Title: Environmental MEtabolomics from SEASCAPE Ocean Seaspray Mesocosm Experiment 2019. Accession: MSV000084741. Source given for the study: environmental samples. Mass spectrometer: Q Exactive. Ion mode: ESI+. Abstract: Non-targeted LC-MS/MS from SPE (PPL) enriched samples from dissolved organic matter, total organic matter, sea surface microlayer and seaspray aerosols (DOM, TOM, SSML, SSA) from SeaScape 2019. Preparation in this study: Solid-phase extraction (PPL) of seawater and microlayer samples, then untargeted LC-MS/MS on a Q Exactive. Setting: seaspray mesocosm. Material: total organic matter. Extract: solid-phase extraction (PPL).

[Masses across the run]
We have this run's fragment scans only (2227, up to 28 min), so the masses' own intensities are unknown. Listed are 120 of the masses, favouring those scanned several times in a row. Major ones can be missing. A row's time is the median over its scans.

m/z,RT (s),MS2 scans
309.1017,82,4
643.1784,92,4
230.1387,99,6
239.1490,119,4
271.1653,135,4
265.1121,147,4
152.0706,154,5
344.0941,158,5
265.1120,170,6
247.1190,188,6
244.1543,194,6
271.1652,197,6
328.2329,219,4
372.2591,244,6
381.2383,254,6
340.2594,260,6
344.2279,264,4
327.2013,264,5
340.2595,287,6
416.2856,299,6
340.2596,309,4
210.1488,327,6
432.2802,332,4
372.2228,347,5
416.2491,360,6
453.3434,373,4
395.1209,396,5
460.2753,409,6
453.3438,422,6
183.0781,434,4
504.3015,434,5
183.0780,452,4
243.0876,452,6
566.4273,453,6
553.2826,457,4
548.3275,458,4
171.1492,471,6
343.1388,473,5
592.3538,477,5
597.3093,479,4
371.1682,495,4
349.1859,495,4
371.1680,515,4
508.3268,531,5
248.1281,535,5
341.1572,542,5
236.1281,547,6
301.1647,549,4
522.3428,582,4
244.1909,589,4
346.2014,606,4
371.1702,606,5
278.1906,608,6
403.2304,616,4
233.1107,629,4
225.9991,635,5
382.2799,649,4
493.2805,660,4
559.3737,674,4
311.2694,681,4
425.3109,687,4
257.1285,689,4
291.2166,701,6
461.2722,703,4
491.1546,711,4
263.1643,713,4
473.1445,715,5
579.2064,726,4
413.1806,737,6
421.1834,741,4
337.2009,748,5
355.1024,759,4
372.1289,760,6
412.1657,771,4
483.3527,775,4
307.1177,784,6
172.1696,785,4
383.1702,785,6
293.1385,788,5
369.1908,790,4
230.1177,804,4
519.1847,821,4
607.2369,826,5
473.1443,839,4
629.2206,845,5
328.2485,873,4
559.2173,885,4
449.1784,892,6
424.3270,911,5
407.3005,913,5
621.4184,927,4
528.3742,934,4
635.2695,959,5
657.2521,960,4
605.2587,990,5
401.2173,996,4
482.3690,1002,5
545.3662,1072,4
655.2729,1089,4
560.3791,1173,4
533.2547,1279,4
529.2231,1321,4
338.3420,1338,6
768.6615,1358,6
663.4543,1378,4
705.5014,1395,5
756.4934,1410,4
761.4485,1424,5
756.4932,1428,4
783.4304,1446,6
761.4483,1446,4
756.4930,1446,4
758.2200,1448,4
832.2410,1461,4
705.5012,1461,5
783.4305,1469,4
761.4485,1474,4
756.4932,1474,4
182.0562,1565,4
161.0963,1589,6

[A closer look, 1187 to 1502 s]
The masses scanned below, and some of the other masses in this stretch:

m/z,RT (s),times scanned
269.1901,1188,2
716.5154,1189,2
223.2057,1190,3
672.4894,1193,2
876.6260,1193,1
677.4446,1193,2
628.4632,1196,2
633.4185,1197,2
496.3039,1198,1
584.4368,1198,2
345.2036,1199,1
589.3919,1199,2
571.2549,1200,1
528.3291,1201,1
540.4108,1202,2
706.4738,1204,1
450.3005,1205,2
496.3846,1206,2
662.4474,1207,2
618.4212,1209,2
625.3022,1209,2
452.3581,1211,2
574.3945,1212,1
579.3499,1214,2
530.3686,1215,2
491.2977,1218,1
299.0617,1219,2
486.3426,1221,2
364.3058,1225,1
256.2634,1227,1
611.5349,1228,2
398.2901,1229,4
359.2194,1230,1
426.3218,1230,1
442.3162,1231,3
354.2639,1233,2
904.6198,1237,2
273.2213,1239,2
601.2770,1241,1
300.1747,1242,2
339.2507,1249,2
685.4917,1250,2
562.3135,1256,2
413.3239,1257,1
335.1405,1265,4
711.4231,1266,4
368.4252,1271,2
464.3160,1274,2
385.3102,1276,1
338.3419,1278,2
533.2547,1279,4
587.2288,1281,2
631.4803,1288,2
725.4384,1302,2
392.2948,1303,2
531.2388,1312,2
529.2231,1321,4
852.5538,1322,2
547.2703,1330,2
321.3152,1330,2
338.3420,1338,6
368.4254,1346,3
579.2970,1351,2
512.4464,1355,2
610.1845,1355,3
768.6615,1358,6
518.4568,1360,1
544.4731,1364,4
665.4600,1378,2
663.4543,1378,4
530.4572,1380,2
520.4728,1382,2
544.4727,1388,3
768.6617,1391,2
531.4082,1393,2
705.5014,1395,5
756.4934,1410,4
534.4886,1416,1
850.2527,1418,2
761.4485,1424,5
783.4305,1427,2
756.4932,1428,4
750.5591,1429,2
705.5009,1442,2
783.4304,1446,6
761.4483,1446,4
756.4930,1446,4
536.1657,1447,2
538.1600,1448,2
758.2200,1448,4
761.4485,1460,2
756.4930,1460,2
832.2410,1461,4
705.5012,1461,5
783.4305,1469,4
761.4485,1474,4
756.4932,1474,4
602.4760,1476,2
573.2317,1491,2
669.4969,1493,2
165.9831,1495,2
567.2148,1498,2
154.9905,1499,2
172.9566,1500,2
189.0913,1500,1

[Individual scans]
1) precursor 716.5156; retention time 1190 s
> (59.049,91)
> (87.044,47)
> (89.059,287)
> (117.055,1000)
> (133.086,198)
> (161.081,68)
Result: Tentatively CCCCCCCCCCCCOCCOCCOCCOCCOCCOCCOCCOCCOCCOCCOCC(=O)OC or a related isomer (C35H70O13, [M+NH4]+). (p = 0.64) Likely class: Carboxylic acids and derivatives.

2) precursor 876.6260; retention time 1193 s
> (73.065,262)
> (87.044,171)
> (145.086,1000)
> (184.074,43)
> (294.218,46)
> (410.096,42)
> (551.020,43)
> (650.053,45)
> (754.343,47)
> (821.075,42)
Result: By mass alone: 145.086 C7H13O3+, 87.044 C4H7O2+, 73.065 C4H9O+. No confident formula. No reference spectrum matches.

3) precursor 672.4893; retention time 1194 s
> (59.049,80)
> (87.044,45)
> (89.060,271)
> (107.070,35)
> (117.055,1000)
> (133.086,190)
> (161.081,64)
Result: Assigned ions: 133.086 C6H13O3+, 117.055 C5H9O3+, 89.060 C4H9O2+. Tentatively CCCCCCCCCCCCOCCOCCOCCOCCOCCOCCOCCOCCOCCOCC(=O)OC or a related isomer (C33H66O12, [M+NH4]+). (p = 0.69) Likely class: Carboxylic acids and derivatives.

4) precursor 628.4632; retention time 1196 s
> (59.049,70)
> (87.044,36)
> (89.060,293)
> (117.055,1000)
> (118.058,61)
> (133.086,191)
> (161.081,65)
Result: Assigned ions: 117.055 C5H9O3+, 89.060 C4H9O2+. Tentatively CCCCCCCCCCCCOCCOCCOCCOCCOCCOCCOCCOCCOCC(=O)OC or a related isomer (C31H62O11, [M+NH4]+). (p = 0.67) Likely class: Carboxylic acids and derivatives.

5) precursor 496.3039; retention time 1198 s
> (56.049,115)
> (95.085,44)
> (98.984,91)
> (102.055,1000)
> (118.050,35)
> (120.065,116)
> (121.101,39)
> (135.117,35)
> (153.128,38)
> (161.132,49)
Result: Assigned ions: 120.065 C4H10NO3+, 102.055 C4H8NO2+. Ion formula C23H47NO8P+; adduct and structure open. (p = 0.93)

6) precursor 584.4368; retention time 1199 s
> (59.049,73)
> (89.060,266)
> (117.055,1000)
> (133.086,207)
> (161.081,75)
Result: Peaks explained: 161.081 C7H13O4+, 133.086 C6H13O3+, 117.055 C5H9O3+, 89.060 C4H9O2+, 59.049 C3H7O+. Tentatively CCCCCCCCCCCCOCCOCCOCCOCCOCCOCCOCCOCC(=O)OC or a related isomer (C29H58O10, [M+NH4]+). (p = 0.62) Likely class: Carboxylic acids and derivatives.

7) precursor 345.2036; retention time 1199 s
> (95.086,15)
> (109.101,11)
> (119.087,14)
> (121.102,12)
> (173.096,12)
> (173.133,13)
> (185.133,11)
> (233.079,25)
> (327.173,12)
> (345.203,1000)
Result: Best ion formula, uncertain: C19H30NaO4+. (p = 0.83)

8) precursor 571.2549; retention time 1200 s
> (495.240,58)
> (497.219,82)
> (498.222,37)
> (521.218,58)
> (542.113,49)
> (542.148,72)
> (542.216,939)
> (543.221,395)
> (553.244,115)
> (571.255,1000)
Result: Ion C25H32FN10O5+; neutral C25H31FN10O5, RDBE 15; structure open.

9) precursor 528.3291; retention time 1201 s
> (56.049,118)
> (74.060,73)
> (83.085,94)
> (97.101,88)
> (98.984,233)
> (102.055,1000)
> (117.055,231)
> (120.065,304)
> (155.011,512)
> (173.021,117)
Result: By mass alone: 120.065 C4H10NO3+, 117.055 C5H9O3+, 102.055 C4H8NO2+, 83.085 C6H11+, 56.049 C3H6N+. Tentative formulas, best first: C24H51NO9P+ 0.32. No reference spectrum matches.

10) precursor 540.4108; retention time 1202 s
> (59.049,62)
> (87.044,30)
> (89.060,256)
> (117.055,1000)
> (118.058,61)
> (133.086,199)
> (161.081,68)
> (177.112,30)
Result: [M+NH4]+ of C27H54O9; probably CCCCCCCCCCCCOCCOCCOCCOCCOCCOCCOCC(=O)OC or a near isomer. (p = 0.76) Likely class: Carboxylic acids and derivatives.

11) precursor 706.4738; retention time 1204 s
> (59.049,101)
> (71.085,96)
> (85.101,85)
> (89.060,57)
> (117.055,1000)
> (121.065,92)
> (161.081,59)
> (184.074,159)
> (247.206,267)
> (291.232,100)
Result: Tentatively CCCCCCCCCc1ccc(OCCOCCOCCOCCOCCOCCOCCOCCOCCOCC(=O)OC)cc1 (C36H64O12, [M+NH4]+). (p = 0.63). Likely class: Phenol ethers.
Chance of each structure for C36H64O12 [M+NH4]+: CCCCCCCCCc1ccc(OCCOCCOCCOCCOCCOCCOCCOCCOCCOCC(=O)OC)cc1 (0.63); CCCCCCCCCc1ccc(OCCOCCOCCOCCOCCOCCOCCOCCOCCOCCC(=O)O)cc1 (0.06); something else (0.31)

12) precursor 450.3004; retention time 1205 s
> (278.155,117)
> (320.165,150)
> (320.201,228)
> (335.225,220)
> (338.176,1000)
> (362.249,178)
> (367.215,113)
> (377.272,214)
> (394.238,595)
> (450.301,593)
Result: C29H40NO3+; most likely C29H39NO3 as [M+H]+. No structure assigned. (p = 0.73)

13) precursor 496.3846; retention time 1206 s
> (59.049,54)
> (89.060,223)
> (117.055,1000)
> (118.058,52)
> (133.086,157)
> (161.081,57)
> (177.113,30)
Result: [M+NH4]+ of C25H50O8; probably CCCCCCCCCCCCOCCOCCOCCOCCOCCOCC(=O)OC or a near isomer. (p = 0.72) Likely class: Carboxylic acids and derivatives.

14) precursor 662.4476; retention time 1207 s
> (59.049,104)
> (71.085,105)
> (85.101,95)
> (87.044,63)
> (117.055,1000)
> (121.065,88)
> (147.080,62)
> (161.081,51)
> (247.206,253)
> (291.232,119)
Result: Tentatively CCCCCCCCCc1ccc(OCCOCCOCCOCCOCCOCCOCCOCCOCC(=O)OC)cc1 or a related isomer (C34H60O11, [M+NH4]+). (p = 0.53).
Chance of each structure for C34H60O11 [M+NH4]+: CCCCCCCCCc1ccc(OCCOCCOCCOCCOCCOCCOCCOCCOCC(=O)OC)cc1 (0.40); CCCCCCCCCc1ccc(OCCOCCOCCOCCOCCOCCOCCOCCOCCC(=O)O)cc1 (0.05); CCC(C)(C)CC(C)(C)c1ccc(OCCOCCOCCOCCOCCOCCOCCOCCOCC(=O)OC)cc1 (in silico) (0.03); something else (0.52)

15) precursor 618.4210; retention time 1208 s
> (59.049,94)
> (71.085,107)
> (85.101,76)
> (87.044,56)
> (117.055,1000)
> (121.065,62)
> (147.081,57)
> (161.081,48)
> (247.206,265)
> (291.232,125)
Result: Tentatively CCCCCCCCCc1ccc(OCCOCCOCCOCCOCCOCCOCCOCC(=O)OC)cc1 or a related isomer (C32H56O10, [M+NH4]+). (p = 0.53). Likely class: Phenol ethers.
Chance of each structure for C32H56O10 [M+NH4]+: CCCCCCCCCc1ccc(OCCOCCOCCOCCOCCOCCOCCOCC(=O)OC)cc1 (0.35); CCCCCCCCCc1ccc(OCCOCCOCCOCCOCCOCCOCCOCCC(=O)O)cc1 (0.07); something else (0.58)

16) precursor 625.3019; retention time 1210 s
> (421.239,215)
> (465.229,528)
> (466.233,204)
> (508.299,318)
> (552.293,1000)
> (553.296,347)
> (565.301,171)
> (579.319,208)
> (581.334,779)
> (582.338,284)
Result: Best ion formula, uncertain: C36H41N4O6+. A better scan would help confirm this.

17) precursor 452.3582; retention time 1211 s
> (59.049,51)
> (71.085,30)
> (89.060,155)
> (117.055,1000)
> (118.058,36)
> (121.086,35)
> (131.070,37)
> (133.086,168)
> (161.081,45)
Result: Assigned ions: 133.086 C6H13O3+, 117.055 C5H9O3+, 89.060 C4H9O2+. Tentatively CCCCCCCCCCCCOCCOCCOCCOCCOCC(=O)OC or a related isomer (C23H46O7, [M+NH4]+). (p = 0.62) Likely class: Carboxylic acids and derivatives.

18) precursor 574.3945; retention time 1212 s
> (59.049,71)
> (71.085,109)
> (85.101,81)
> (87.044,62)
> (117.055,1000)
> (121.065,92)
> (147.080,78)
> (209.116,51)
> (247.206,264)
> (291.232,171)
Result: Assigned product ions: 291.232 C19H31O2+, 247.206 C17H27O+, 117.055 C5H9O3+. Tentatively CCCCCCCCCc1ccc(OCCOCCOCCOCCOCCOCCOCC(=O)OC)cc1 or a related isomer (C30H52O9, [M+NH4]+). (p = 0.52). Likely class: Phenol ethers.
Chance of each structure for C30H52O9 [M+NH4]+: CCCCCCCCCc1ccc(OCCOCCOCCOCCOCCOCCOCC(=O)OC)cc1 (0.41); CCCCCCCCCc1ccc(OCCOCCOCCOCCOCCOCCOCCC(=O)O)cc1 (0.19); something else (0.40)

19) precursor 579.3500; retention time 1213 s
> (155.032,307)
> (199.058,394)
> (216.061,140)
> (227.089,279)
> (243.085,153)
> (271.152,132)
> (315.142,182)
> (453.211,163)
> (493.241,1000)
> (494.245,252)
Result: Appears at about the same time as scan 18, and the two masses fit one molecule, C30H52O9, as [M+NH4]+ there and [M+Na]+ here. Tentatively CCCCCCCCCc1ccc(OCCOCCOCCOCCOCCOCCOCC(=O)OC)cc1 or a related isomer (C30H52O9, [M+Na]+). (p = 0.52) Likely class: Phenol ethers. This ion alone may not settle the call.

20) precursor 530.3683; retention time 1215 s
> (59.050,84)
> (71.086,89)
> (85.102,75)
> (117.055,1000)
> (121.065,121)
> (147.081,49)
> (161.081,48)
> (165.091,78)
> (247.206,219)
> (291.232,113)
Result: Tentatively CCCCCCCCCc1ccc(OCCOCCOCCOCCOCCOCC(=O)OC)cc1 or a related isomer (C28H48O8, [M+NH4]+). (p = 0.51).
Chance of each structure for C28H48O8 [M+NH4]+: CCCCCCCCCc1ccc(OCCOCCOCCOCCOCCOCC(=O)OC)cc1 (0.27); CCCCCCC(C)(C)c1ccc(OCCOCCOCCOCCOCCOCC(=O)OC)cc1 (in silico) (0.09); something else (0.64)

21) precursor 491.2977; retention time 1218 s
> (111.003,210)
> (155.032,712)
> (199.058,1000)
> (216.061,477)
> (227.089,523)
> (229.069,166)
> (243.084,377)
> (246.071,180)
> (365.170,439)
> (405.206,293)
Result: Best ion formula, uncertain: C26H44NaO7+. (p = 0.51)

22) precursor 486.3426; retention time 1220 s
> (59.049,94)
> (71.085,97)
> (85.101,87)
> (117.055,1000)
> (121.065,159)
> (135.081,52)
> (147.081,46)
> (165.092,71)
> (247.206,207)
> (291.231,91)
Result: Tentatively CCCCCCCCCc1ccc(OCCOCCOCCOCCOCC(=O)OC)cc1 or a related isomer (C26H44O7, [M+NH4]+). (p = 0.52).
Chance of each structure for C26H44O7 [M+NH4]+: CCCCCCCCCc1ccc(OCCOCCOCCOCCOCC(=O)OC)cc1 (0.27); something else (0.73)

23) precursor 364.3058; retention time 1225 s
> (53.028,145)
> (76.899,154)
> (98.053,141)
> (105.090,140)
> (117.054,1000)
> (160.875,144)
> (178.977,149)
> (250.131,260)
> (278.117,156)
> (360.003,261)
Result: Best ion formula, uncertain: C19H42NO5+. A better scan would help confirm this.

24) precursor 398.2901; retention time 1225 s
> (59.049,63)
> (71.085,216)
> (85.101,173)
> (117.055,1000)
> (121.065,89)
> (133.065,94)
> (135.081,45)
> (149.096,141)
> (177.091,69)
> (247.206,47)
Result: Tentatively methyl 2-[2-[2-(4-nonylphenoxy)ethoxy]ethoxy]acetate, CCCCCCCCCc1ccc(OCCOCCOCC(=O)OC)cc1 or a related isomer (C22H36O5, [M+NH4]+). (p = 0.50)

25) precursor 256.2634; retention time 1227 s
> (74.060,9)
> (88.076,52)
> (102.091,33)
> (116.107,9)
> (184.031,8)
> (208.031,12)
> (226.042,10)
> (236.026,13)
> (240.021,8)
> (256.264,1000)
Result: C16H34NO+; most likely C16H33NO as [M+H]+. No structure assigned. (p = 0.95).
Chance of each structure for C16H33NO [M+H]+: Palmitamide, CCCCCCCCCCCCCCCC(N)=O (0.27); something else (0.73)

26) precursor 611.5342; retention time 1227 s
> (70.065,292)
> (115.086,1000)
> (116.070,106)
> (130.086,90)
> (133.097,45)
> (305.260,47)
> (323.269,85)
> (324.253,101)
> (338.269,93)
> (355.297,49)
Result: Fragments: 338.269 C20H36NO3+, 324.253 C19H34NO3+, 130.086 C6H12NO2+, 116.070 C5H10NO2+, 115.086 C5H11N2O+, 70.065 C4H8N+. C36H71N2O5+; most likely C36H70N2O5 as [M+H]+. No structure assigned. (p = 0.96). Likely class: Carboxylic acids and derivatives.
Chance of each structure for C36H70N2O5 [M+H]+: CCCCCCCCCCCCCCCC(=O)OC(CCCCCCC)CCCCCCC(=O)NC(CCCN)C(=O)O (0.09); CCCCCCCCCCCCCCCC(=O)OC(CCCCCCCCCCCC)CC(=O)NC(CCCN)C(=O)O (in silico) (0.06); something else (0.85)

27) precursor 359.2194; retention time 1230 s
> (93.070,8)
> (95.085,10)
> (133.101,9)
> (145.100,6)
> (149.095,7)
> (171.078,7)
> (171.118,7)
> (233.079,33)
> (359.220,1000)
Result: Assigned product ions: 233.079 C11H14NaO4+, 171.078 C10H12NaO+, 149.095 C10H13O+, 133.101 C10H13+, 95.085 C7H11+, 93.070 C7H9+. C20H32NaO4+; most likely C20H32O4 as [M+Na]+. No structure assigned. (p = 0.99)

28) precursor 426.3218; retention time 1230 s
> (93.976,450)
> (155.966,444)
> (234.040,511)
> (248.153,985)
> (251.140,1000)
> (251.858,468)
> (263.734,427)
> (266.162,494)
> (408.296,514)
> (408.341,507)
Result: Best ion formula, uncertain: C24H44NO5+. A better scan would help confirm this.

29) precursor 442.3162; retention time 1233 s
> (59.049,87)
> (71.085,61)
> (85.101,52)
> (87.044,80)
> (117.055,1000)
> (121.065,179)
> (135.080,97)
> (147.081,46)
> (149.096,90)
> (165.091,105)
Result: Tentatively CCCCCCCCCc1ccc(OCCOCCOCCOCC(=O)OC)cc1 or a related isomer (C24H40O6, [M+NH4]+). (p = 0.52). Likely class: Phenol ethers.
Chance of each structure for C24H40O6 [M+NH4]+: CCCCCCCCCc1ccc(OCCOCCOCCOCC(=O)OC)cc1 (0.43); CCCCCCC(C)(C)c1ccc(OCCOCCOCCOCC(=O)OC)cc1 (in silico) (0.04); something else (0.53)

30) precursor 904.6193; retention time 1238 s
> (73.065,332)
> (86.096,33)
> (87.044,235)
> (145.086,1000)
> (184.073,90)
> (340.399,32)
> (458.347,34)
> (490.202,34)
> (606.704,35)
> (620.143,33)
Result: By mass alone: 145.086 C7H13O3+, 87.044 C4H7O2+, 73.065 C4H9O+. No confident formula. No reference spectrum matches.

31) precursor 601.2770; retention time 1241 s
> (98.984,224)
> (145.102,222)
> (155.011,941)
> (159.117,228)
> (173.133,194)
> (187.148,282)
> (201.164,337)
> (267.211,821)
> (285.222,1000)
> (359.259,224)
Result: Assigned ions: 285.222 C20H29O+, 155.011 C3H8O5P+. Best ion formula, uncertain: C29H46O11P+. (p = 0.68)

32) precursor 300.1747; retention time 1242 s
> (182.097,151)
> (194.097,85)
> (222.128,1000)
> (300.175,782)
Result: Losses from the precursor: C6H6 to 222.128. Assigned ions: 222.128 C16H16N+, 194.097 C14H12N+, 182.097 C13H12N+. C22H22N+; most likely C22H21N as [M+H]+. No structure assigned. (p = 0.86)

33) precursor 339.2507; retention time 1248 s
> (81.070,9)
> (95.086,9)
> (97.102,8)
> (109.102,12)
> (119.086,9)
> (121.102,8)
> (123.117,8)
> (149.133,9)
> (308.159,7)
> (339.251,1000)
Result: Tentatively 9,10-Dihydroxystearic acid, CCCCCCCCC(O)C(O)CCCCCCCC(=O)O or a related isomer (C18H36O4, [M+Na]+). A better scan would help confirm this. (p = 0.57)

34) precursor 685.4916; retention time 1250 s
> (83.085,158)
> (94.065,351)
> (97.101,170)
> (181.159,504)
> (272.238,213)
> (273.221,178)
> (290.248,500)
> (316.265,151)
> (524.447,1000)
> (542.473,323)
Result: Assigned product ions: 524.447 C35H58NO2+, 181.159 C12H21O+. Best ion formula, uncertain: C37H70N2O7P+. (p = 0.50)

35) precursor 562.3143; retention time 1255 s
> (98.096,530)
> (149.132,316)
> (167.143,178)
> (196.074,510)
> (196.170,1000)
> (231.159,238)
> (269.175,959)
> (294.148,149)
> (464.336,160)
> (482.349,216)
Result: Losses from the precursor: HPO3 to 482.349. Tentative formulas, best first: C27H49NO9P+ 0.76. The first would be C27H48NO9P as [M+H]+. Under C27H49NO9P+: peaks explained: 269.175 C15H25O4+, 231.159 C12H23O4+, 196.170 C12H22NO+, 196.074 C6H15NO4P+, 149.132 C11H17+, 98.096 C6H12N+. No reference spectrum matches.

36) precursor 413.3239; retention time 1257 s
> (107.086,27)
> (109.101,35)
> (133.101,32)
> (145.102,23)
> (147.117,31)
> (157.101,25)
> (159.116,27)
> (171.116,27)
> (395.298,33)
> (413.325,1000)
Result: Ion formula C22H46NaO5+; adduct and structure open. This ion alone may not settle the call.

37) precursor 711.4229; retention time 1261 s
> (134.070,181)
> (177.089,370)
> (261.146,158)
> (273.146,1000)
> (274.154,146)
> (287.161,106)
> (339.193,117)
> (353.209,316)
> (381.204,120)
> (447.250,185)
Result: Tentative formulas, best first: C43H60NaO7+ 0.16. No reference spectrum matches.

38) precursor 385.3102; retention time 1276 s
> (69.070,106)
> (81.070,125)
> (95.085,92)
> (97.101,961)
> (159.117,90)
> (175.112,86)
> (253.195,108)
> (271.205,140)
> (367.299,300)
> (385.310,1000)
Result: Assigned product ions: 367.299 C26H39O+, 97.101 C7H13+. Ion formula C26H41O2+; adduct and structure open. (p = 1.00) Likely class: Steroids and steroid derivatives.

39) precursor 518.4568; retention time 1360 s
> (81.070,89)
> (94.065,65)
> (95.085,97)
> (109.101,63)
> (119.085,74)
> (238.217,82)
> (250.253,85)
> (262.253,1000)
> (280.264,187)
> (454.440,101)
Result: Peaks explained: 280.264 C18H34NO+, 262.253 C18H32N+. Ion formula C33H60NO3+; adduct and structure open. (p = 0.94)

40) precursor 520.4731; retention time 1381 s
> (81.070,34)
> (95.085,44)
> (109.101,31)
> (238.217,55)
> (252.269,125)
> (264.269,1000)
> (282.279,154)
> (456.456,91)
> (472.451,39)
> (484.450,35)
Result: Assigned ions: 456.456 C32H58N+, 282.279 C18H36NO+, 264.269 C18H34N+, 252.269 C17H34N+, 238.217 C15H28NO+, 95.085 C7H11+. ceramide; Cer 18:1;O2/15:2; C33H61NO3; [M+H]+.

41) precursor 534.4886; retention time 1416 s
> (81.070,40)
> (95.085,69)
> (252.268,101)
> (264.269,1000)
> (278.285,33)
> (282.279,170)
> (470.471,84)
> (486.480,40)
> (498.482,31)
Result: Fragment formulas: 470.471 C33H60N+, 282.279 C18H36NO+, 264.269 C18H34N+, 252.268 C17H34N+. The fragments point to ceramide: Cer 18:1;O2/16:2, C34H63NO3, [M+H]+.

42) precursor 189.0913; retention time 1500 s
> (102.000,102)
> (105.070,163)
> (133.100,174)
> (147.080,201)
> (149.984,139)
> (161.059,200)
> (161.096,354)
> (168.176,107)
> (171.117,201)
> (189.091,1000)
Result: Losses from the precursor: CO to 161.096, C2H4 to 161.059, C2H2O to 147.080. Best ion formula, uncertain: C12H13O2+. The call may need more than this one scan. (p = 0.83)

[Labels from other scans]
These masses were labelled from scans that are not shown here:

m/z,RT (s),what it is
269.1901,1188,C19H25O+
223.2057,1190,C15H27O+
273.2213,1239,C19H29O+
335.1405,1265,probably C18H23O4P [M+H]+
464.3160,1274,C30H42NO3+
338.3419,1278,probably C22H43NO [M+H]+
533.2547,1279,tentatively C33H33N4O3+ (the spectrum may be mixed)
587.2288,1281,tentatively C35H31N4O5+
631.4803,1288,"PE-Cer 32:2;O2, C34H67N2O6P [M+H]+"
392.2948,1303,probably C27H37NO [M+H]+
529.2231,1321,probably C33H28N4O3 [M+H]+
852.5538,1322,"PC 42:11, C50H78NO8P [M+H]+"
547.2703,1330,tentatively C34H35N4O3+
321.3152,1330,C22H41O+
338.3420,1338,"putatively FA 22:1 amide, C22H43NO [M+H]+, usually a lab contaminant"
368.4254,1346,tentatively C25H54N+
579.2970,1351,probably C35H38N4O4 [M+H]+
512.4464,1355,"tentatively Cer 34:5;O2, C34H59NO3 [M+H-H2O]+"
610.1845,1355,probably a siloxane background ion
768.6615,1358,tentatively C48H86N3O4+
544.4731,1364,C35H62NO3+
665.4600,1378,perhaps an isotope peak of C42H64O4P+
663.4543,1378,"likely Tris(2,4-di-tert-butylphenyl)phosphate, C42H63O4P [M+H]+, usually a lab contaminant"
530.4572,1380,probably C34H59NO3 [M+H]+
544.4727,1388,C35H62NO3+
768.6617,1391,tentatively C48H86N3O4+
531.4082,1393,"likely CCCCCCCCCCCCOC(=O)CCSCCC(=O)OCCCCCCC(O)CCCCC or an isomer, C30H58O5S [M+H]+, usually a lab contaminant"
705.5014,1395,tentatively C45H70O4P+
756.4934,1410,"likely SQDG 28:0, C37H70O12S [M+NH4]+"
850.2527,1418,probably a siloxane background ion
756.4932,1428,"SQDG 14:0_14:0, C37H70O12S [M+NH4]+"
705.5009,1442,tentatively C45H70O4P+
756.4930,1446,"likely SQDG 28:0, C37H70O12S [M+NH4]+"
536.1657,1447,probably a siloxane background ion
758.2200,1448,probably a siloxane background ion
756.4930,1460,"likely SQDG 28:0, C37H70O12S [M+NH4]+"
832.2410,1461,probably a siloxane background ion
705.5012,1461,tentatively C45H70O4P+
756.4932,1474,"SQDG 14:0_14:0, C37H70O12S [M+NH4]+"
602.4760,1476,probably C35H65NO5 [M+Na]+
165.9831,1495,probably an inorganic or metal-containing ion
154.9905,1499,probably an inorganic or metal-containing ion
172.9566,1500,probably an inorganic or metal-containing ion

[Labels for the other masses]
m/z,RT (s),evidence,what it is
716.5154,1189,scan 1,"tentatively CCCCCCCCCCCCOCCOCCOCCOCCOCCOCCOCCOCCOCCOCCOCC(=O)OC or an isomer, C35H70O13 [M+NH4]+, usually a lab contaminant"
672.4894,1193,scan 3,"tentatively CCCCCCCCCCCCOCCOCCOCCOCCOCCOCCOCCOCCOCCOCC(=O)OC or an isomer, C33H66O12 [M+NH4]+, usually a lab contaminant"
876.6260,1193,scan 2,unknown
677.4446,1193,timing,"probably [M+Na]+ of the molecule that gives 672.4894 (C33H66O12), usually a lab contaminant"
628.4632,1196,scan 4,"tentatively CCCCCCCCCCCCOCCOCCOCCOCCOCCOCCOCCOCCOCC(=O)OC or an isomer, C31H62O11 [M+NH4]+, usually a lab contaminant"
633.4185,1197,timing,"probably [M+Na]+ of the molecule that gives 628.4632 (C31H62O11), usually a lab contaminant"
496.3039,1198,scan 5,C23H47NO8P+
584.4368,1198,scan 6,"tentatively CCCCCCCCCCCCOCCOCCOCCOCCOCCOCCOCCOCC(=O)OC or an isomer, C29H58O10 [M+NH4]+, usually a lab contaminant"
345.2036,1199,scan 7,tentatively C19H30NaO4+
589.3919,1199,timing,"probably [M+Na]+ of the molecule that gives 584.4368 (tentatively CCCCCCCCCCCCOCCOCCOCCOCCOCCOCCOCCOCC(=O)OC or an isomer), usually a lab contaminant"
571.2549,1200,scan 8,C25H32FN10O5+
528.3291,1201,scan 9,unknown
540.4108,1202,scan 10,"likely CCCCCCCCCCCCOCCOCCOCCOCCOCCOCCOCC(=O)OC or an isomer, C27H54O9 [M+NH4]+, usually a lab contaminant"
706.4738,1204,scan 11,"tentatively CCCCCCCCCc1ccc(OCCOCCOCCOCCOCCOCCOCCOCCOCCOCC(=O)OC)cc1, C36H64O12 [M+NH4]+, usually a lab contaminant"
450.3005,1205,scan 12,probably C29H39NO3 [M+H]+
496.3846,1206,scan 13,"likely CCCCCCCCCCCCOCCOCCOCCOCCOCCOCC(=O)OC or an isomer, C25H50O8 [M+NH4]+, usually a lab contaminant"
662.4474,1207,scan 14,"tentatively CCCCCCCCCc1ccc(OCCOCCOCCOCCOCCOCCOCCOCCOCC(=O)OC)cc1 or an isomer, C34H60O11 [M+NH4]+, usually a lab contaminant"
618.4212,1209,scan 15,"tentatively CCCCCCCCCc1ccc(OCCOCCOCCOCCOCCOCCOCCOCC(=O)OC)cc1 or an isomer, C32H56O10 [M+NH4]+, usually a lab contaminant"
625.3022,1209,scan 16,tentatively C36H41N4O6+
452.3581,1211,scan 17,"tentatively CCCCCCCCCCCCOCCOCCOCCOCCOCC(=O)OC or an isomer, C23H46O7 [M+NH4]+, usually a lab contaminant"
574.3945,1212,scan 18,"tentatively CCCCCCCCCc1ccc(OCCOCCOCCOCCOCCOCCOCC(=O)OC)cc1 or an isomer, C30H52O9 [M+NH4]+, usually a lab contaminant"
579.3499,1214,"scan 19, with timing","probably [M+Na]+ of the molecule that gives 574.3945 (C30H52O9), usually a lab contaminant"
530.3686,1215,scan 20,"tentatively CCCCCCCCCc1ccc(OCCOCCOCCOCCOCCOCC(=O)OC)cc1 or an isomer, C28H48O8 [M+NH4]+, usually a lab contaminant"
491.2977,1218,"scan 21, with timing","probably [M+Na]+ of the molecule that gives 486.3426 (tentatively CCCCCCCCCc1ccc(OCCOCCOCCOCCOCC(=O)OC)cc1 or an isomer), usually a lab contaminant"
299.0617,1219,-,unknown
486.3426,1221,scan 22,"tentatively CCCCCCCCCc1ccc(OCCOCCOCCOCCOCC(=O)OC)cc1 or an isomer, C26H44O7 [M+NH4]+, usually a lab contaminant"
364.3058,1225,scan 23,tentatively C19H42NO5+
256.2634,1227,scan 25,probably C16H33NO [M+H]+
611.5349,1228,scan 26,probably C36H70N2O5 [M+H]+
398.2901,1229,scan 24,"tentatively methyl 2-[2-[2-(4-nonylphenoxy)ethoxy]ethoxy]acetate or an isomer, C22H36O5 [M+NH4]+, usually a lab contaminant"
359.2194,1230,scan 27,probably C20H32O4 [M+Na]+
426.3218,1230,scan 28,tentatively C24H44NO5+
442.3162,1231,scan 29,"tentatively CCCCCCCCCc1ccc(OCCOCCOCCOCC(=O)OC)cc1 or an isomer, C24H40O6 [M+NH4]+, usually a lab contaminant"
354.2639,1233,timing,probably [M+NH4]+ of the molecule that gives 359.2194 (C20H32O4)
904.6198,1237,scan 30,unknown
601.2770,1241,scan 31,tentatively C29H46O11P+
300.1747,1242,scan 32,probably C22H21N [M+H]+
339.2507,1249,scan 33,"tentatively 9,10-Dihydroxystearic acid or an isomer, C18H36O4 [M+Na]+"
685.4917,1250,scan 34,tentatively C37H70N2O7P+
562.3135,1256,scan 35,unknown
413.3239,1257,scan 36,probably C22H46NaO5+
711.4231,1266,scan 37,unknown
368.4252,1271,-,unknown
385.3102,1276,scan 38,C26H41O2+
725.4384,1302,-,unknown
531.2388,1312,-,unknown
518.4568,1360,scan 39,C33H60NO3+
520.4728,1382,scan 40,"Cer 18:1;O2/15:2, C33H61NO3 [M+H]+"
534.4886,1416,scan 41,"Cer 18:1;O2/16:2, C34H63NO3 [M+H]+"
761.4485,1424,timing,probably [M+Na]+ of the molecule that gives 756.4932 (SQDG 14:0_14:0)
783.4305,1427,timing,probably [M+2Na-H]+ of the molecule that gives 756.4932 (SQDG 14:0_14:0)
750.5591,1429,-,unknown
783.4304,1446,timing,probably [M+2Na-H]+ of the molecule that gives 756.4930 (likely SQDG 28:0)
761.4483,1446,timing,probably [M+Na]+ of the molecule that gives 756.4930 (likely SQDG 28:0)
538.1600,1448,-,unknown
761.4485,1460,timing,probably [M+Na]+ of the molecule that gives 756.4930 (likely SQDG 28:0)
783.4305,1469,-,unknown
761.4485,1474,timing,probably [M+Na]+ of the molecule that gives 756.4932 (SQDG 14:0_14:0)
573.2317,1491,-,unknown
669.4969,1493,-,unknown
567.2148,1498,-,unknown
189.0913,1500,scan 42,tentatively C12H13O2+

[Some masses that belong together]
- At 1193 s, 2 masses probably come from one molecule, tentatively CCCCCCCCCCCCOCCOCCOCCOCCOCCOCCOCCOCCOCCOCC(=O)OC or an isomer (C33H66O12), usually a lab contaminant: 672.4894 [M+NH4]+ and 677.4446 [M+Na]+.
- At 1196 s, 2 masses probably come from one molecule, tentatively CCCCCCCCCCCCOCCOCCOCCOCCOCCOCCOCCOCCOCC(=O)OC or an isomer (C31H62O11), usually a lab contaminant: 628.4632 [M+NH4]+ and 633.4185 [M+Na]+.
- At 1198 s, 2 masses probably come from one molecule, tentatively CCCCCCCCCCCCOCCOCCOCCOCCOCCOCCOCCOCC(=O)OC or an isomer (C29H58O10), usually a lab contaminant: 584.4368 [M+NH4]+ and 589.3919 [M+Na]+.
- At 1212 s, 2 masses probably come from one molecule, tentatively CCCCCCCCCc1ccc(OCCOCCOCCOCCOCCOCCOCC(=O)OC)cc1 or an isomer (C30H52O9), usually a lab contaminant: 574.3945 [M+NH4]+ and 579.3499 [M+Na]+.
- At 1221 s, 2 masses probably come from one molecule, tentatively CCCCCCCCCc1ccc(OCCOCCOCCOCCOCC(=O)OC)cc1 or an isomer (C26H44O7), usually a lab contaminant: 486.3426 [M+NH4]+ and 491.2977 [M+Na]+.
- At 1230 s, 2 masses probably come from one molecule, C20H32O4: 359.2194 [M+Na]+ and 354.2639 [M+NH4]+.
- At 1428 s, 3 masses probably come from one molecule, SQDG 14:0_14:0 (C37H70O12S): 756.4932 [M+NH4]+, 761.4485 [M+Na]+ and 783.4305 [M+2Na-H]+.
- At 1446 s, 3 masses probably come from one molecule, likely SQDG 28:0 (C37H70O12S): 756.4930 [M+NH4]+, 761.4483 [M+Na]+ and 783.4304 [M+2Na-H]+.
- At 1460 s, 2 masses probably come from one molecule, likely SQDG 28:0 (C37H70O12S): 756.4930 [M+NH4]+ and 761.4485 [M+Na]+.
- At 1474 s, 2 masses probably come from one molecule, SQDG 14:0_14:0 (C37H70O12S): 756.4932 [M+NH4]+ and 761.4485 [M+Na]+.